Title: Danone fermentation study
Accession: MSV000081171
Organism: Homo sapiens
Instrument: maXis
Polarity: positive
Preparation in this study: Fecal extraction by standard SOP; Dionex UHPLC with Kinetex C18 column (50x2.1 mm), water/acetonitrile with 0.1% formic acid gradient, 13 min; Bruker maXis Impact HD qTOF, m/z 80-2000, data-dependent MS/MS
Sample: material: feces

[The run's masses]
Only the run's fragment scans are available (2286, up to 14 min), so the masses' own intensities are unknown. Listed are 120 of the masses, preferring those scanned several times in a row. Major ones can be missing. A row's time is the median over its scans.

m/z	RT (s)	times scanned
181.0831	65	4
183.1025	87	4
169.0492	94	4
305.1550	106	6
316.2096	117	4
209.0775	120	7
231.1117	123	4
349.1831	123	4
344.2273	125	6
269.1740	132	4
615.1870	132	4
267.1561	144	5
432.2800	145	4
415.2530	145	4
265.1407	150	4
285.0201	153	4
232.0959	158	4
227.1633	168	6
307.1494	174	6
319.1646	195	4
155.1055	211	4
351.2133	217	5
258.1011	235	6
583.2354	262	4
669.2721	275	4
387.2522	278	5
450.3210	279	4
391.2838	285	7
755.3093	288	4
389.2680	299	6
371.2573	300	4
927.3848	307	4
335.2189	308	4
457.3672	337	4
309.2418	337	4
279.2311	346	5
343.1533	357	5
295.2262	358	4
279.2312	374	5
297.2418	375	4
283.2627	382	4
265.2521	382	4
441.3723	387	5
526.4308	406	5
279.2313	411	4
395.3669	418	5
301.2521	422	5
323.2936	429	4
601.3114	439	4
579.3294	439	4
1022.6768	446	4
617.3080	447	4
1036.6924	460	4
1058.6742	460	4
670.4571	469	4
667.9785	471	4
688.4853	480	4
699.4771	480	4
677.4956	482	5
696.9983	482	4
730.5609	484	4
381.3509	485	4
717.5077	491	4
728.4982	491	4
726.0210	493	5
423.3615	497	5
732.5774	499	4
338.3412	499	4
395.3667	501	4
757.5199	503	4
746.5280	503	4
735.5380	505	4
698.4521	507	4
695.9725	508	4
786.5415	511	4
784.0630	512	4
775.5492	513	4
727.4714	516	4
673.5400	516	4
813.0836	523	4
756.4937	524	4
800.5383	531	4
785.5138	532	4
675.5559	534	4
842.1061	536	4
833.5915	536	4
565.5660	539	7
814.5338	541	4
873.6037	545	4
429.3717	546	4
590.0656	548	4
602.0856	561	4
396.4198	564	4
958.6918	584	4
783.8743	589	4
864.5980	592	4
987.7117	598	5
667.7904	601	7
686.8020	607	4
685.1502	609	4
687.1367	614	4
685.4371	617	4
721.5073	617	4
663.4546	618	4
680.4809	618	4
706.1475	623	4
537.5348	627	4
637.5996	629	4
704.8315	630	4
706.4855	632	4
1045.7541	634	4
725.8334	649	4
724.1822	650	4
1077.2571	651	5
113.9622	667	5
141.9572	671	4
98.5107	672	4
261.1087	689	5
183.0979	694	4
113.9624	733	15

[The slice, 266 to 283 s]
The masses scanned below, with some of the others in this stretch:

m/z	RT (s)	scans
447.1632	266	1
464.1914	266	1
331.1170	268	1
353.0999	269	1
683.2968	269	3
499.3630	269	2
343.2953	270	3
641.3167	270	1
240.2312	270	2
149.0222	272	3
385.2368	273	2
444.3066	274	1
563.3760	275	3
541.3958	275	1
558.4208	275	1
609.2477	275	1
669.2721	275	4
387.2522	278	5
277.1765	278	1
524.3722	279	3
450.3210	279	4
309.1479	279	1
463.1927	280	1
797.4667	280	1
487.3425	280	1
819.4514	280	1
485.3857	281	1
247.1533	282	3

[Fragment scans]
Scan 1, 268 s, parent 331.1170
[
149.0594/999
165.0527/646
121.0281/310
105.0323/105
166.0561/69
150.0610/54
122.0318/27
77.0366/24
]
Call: Likely formula C18H18O6 ([M+H]+, ion C18H19O6+). Class: Benzene and substituted derivatives.
Ranked candidates for C18H18O6 [M+H]+: O=C(OCCOCCOC(=O)c1ccc(O)cc1)c1ccccc1 (in silico): 15% | O=C(OCCOCCOC(=O)c1ccccc1O)c1ccccc1 (in silico): 3% | none of these: 82%
Assigned peaks: m/z 105.0323 C7H5O+ | m/z 121.0281 C7H5O2+ | m/z 149.0594 C9H9O2+ (loss of C9H10O4) | m/z 165.0527 C9H9O3+ (loss of C9H10O3)

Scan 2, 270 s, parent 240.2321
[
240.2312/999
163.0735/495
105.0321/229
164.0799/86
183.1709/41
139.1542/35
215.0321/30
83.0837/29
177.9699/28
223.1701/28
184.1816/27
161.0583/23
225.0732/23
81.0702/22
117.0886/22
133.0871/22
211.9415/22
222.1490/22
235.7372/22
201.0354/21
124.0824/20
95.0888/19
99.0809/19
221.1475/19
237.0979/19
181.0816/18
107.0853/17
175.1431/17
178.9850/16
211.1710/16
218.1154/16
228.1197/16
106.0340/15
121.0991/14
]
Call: Best ion formula, uncertain: C15H30NO+. May be an in-source fragment.

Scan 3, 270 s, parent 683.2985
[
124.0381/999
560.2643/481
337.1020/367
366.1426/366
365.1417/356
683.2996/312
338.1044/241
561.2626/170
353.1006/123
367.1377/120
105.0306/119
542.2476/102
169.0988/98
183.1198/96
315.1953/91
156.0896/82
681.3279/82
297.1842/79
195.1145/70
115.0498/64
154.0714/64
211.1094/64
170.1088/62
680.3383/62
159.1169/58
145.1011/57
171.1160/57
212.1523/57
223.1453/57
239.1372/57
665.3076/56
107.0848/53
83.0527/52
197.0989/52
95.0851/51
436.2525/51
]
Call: Low-mass fragments fit 171.1160 C13H15+, 159.1169 C12H15+, 145.1011 C11H13+, 107.0848 C8H11+, 95.0851 C7H11+.

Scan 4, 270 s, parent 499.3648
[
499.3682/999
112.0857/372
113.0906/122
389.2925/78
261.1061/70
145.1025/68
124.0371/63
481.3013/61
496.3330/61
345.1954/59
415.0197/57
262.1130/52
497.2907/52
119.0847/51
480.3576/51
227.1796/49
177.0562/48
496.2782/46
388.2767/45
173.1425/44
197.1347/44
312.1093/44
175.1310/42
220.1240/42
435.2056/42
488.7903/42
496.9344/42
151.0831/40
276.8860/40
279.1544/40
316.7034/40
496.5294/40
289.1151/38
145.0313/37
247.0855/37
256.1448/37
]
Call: Low-mass fragments fit 119.0847 C9H11+, 112.0857 C5H10N3+.

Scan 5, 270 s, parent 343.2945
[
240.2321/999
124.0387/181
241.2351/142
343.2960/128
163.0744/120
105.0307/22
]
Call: Ion formula C19H39N2O3+; adduct and structure open.
Assigned peaks: m/z 124.0387 C6H6NO2+ | m/z 163.0744 C10H11O2+ | m/z 240.2321 C15H30NO+ (loss of C4H9NO2) | m/z 343.2960 C19H39N2O3+ precursor

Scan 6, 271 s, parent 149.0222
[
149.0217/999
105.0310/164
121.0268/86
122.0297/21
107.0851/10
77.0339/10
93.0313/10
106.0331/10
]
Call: Ion formula C8H5O3+; adduct and structure open. A better scan would help confirm this.

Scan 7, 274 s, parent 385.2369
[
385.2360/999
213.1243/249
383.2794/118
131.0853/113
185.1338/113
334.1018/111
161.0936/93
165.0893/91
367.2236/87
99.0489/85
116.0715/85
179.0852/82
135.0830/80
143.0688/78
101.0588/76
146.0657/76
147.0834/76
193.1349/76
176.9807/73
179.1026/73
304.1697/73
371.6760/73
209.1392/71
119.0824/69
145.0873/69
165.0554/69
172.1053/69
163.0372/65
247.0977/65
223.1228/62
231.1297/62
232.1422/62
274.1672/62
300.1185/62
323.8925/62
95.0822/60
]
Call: Ion formula C24H33O4+; adduct and structure open.

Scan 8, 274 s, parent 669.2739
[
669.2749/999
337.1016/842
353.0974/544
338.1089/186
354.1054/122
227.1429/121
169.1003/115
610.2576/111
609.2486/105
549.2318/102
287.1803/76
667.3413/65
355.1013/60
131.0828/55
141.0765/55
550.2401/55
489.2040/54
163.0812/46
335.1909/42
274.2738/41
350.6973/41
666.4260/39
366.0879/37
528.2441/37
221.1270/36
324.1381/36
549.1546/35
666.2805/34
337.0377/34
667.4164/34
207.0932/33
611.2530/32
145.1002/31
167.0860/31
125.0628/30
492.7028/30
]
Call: Losses from the precursor: C2H4O2 to 609.2486. Low-mass fragments fit 169.1003 C13H13+.

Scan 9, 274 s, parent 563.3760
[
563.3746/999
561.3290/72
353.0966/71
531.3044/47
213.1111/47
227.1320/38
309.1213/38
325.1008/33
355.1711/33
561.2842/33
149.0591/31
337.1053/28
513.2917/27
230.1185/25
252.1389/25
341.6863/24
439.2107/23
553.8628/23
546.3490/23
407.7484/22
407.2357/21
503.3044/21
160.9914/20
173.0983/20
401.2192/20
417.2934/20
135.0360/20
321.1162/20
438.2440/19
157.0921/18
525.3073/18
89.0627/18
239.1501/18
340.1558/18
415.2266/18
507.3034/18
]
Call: Ion formula C27H56NaO10+; adduct and structure open. This ion alone may not settle the call.

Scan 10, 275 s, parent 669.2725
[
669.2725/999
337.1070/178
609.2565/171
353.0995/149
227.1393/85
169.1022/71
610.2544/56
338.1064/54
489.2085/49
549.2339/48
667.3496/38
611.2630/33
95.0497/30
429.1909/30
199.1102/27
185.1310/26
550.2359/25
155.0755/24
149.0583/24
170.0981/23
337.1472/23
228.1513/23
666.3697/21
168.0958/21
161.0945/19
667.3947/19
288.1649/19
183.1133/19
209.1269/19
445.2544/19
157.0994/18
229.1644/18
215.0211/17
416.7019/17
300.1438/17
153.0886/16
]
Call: Best ion formula, uncertain: C30H46NaO15+.
Assigned peaks: m/z 95.0497 C6H7O+ | m/z 149.0583 C9H9O2+ | m/z 153.0886 C7H14NaO2+ | m/z 157.0994 C12H13+ | m/z 161.0945 C11H13O+ | m/z 185.1310 C14H17+ | m/z 199.1102 C14H15O+ | m/z 227.1393 C14H20NaO+ | m/z 337.1472 C14H25O9+ | m/z 429.1909 C17H33O12+ | m/z 489.2085 C24H34NaO9+ (loss of C6H12O6) | m/z 669.2725 C30H46NaO15+ precursor

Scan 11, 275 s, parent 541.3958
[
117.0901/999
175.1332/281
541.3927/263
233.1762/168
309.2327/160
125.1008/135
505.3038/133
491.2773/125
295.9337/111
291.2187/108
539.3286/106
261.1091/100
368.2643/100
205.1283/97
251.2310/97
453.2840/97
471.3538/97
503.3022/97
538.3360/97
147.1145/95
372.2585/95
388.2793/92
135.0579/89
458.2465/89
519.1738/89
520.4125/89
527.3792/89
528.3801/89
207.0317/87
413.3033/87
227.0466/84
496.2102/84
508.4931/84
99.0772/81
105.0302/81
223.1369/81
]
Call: Likely PPG (9), CC(O)COC(C)COC(C)COC(C)COC(C)COC(C)COC(C)COC(C)COC(C)CO (C27H56O10, [M+H]+).

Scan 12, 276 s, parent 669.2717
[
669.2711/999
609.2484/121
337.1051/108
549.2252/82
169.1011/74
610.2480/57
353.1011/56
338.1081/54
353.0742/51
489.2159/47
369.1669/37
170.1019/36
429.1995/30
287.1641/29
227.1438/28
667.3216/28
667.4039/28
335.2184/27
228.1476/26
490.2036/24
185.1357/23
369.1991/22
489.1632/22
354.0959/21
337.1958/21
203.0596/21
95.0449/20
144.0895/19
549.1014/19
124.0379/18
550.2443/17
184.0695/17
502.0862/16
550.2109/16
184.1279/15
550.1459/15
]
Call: Best ion formula, uncertain: C30H46NaO15+. A better scan would help confirm this.
Assigned peaks: m/z 169.1011 C13H13+ | m/z 228.1476 C14H21NaO+• | m/z 287.1641 C18H23O3+ | m/z 337.1051 C20H17O5+ | m/z 337.1958 C17H30NaO5+ | m/z 369.1669 C20H26NaO5+ | m/z 369.1991 C21H30NaO4+ | m/z 489.2159 C19H37O14+ (loss of C11H9NaO) | m/z 490.2036 C22H34O12+• | m/z 502.0862 C18H23NaO15+• | m/z 549.2252 C26H38NaO11+ (loss of C4H8O4) | m/z 609.2484 C28H42NaO13+ (loss of C2H4O2) | m/z 669.2711 C30H46NaO15+ precursor

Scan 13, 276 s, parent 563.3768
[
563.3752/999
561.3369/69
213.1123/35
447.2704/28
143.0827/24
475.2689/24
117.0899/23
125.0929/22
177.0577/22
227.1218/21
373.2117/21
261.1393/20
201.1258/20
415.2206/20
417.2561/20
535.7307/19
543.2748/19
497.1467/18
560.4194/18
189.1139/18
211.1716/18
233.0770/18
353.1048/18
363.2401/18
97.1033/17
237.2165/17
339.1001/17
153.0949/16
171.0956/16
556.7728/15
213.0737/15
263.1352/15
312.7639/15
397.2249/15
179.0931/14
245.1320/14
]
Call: Elutes with scan 11, and together they fit one molecule, C27H56O10, as [M+H]+ there and [M+Na]+ here. That would make the ion C27H56NaO10+.

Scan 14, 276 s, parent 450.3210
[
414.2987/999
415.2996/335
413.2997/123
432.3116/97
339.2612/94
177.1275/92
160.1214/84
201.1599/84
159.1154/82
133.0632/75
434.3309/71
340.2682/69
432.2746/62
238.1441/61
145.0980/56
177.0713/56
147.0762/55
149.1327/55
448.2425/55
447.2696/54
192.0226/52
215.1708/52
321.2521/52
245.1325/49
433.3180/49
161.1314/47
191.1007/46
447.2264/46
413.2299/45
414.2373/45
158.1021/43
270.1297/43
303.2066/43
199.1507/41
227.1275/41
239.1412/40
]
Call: Likely formula C26H43NO5 ([M+H]+, ion C26H44NO5+). Class: Steroids and steroid derivatives.
Assigned peaks: m/z 133.0632 C9H9O+ | m/z 159.1154 C12H15+ | m/z 161.1314 C12H17+ | m/z 177.1275 C12H17O+ | m/z 227.1275 C12H19O4+ | m/z 245.1325 C19H17+ | m/z 303.2066 C23H27+ | m/z 414.2987 C26H40NO3+ (loss of 2 H2O)

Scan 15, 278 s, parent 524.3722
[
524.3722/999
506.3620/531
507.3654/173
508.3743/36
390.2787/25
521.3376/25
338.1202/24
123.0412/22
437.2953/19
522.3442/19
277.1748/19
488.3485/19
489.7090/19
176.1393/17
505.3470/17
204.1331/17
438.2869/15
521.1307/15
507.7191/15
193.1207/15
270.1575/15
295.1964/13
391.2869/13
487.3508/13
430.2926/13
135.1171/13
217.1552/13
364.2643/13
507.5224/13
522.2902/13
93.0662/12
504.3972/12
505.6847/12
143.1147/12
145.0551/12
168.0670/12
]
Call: Best ion formula, uncertain: C33H50NO4+. A better scan would help confirm this.
Assigned peaks: m/z 390.2787 C27H36NO+ (loss of C6H14O3) | m/z 506.3620 C33H48NO3+ (loss of H2O) | m/z 524.3722 C33H50NO4+ precursor

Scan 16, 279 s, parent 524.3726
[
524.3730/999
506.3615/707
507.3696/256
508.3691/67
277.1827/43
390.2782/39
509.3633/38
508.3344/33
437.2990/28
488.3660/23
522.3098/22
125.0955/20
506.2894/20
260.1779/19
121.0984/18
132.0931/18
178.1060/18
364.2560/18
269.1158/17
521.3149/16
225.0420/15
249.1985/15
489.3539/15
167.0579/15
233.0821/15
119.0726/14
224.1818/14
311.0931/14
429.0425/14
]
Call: Best ion formula, uncertain: C33H50NO4+. A better scan would help confirm this.
Assigned peaks: m/z 390.2782 C27H36NO+ (loss of C6H14O3) | m/z 506.3615 C33H48NO3+ (loss of H2O) | m/z 507.3696 C33H49NO3+• | m/z 524.3730 C33H50NO4+ precursor

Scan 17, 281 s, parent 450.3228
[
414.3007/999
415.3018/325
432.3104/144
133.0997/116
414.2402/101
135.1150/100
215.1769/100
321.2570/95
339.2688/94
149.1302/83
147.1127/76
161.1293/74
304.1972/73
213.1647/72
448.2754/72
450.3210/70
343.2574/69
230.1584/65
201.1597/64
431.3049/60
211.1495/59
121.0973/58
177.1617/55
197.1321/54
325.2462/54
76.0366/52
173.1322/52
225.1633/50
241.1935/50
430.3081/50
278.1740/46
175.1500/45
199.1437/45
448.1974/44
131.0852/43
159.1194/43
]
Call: Ion formula C26H44NO5+; adduct and structure open. A better scan would help confirm this.

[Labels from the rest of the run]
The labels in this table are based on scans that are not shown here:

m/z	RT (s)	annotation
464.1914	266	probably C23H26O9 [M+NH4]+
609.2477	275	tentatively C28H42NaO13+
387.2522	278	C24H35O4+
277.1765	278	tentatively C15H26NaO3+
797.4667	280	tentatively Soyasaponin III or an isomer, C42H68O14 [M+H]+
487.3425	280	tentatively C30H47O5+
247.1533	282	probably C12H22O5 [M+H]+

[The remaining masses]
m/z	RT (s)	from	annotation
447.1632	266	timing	probably [M+H]+ of the molecule that gives 464.1914 (C23H26O9)
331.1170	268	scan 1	probably C18H18O6 [M+H]+
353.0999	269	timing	probably [M+Na]+ of the molecule that gives 331.1170 (C18H18O6)
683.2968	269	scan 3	unlabelled
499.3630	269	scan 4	unlabelled
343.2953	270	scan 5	C19H39N2O3+
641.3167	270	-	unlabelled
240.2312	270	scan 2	tentatively C15H30NO+
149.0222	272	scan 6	probably C8H5O3+
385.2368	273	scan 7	probably C24H33O4+
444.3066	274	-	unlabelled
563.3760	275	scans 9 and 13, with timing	probably [M+Na]+ of the molecule that gives 541.3958 (likely PPG (9)), usually a lab contaminant
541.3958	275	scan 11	likely PPG (9), C27H56O10 [M+H]+, usually a lab contaminant
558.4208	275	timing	probably [M+NH4]+ of the molecule that gives 541.3958 (likely PPG (9)), usually a lab contaminant
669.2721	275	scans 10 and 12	tentatively C30H46NaO15+
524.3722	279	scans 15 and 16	tentatively C33H50NO4+
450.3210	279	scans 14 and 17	probably C26H43NO5 [M+H]+
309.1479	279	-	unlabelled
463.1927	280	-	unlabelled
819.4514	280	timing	probably [M+Na]+ of the molecule that gives 797.4667 (tentatively Soyasaponin III or an isomer)
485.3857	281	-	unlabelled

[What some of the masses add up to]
- At 266 s, 2 masses probably come from one molecule, C23H26O9: 464.1914 [M+NH4]+ and 447.1632 [M+H]+.
- At 268 s, 2 masses probably come from one molecule, C18H18O6: 331.1170 [M+H]+ and 353.0999 [M+Na]+.
- At 275 s, 3 masses probably come from one molecule, likely PPG (9) (C27H56O10), usually a lab contaminant: 541.3958 [M+H]+, 563.3760 [M+Na]+ and 558.4208 [M+NH4]+.
- At 280 s, 2 masses probably come from one molecule, tentatively Soyasaponin III or an isomer (C42H68O14): 797.4667 [M+H]+ and 819.4514 [M+Na]+.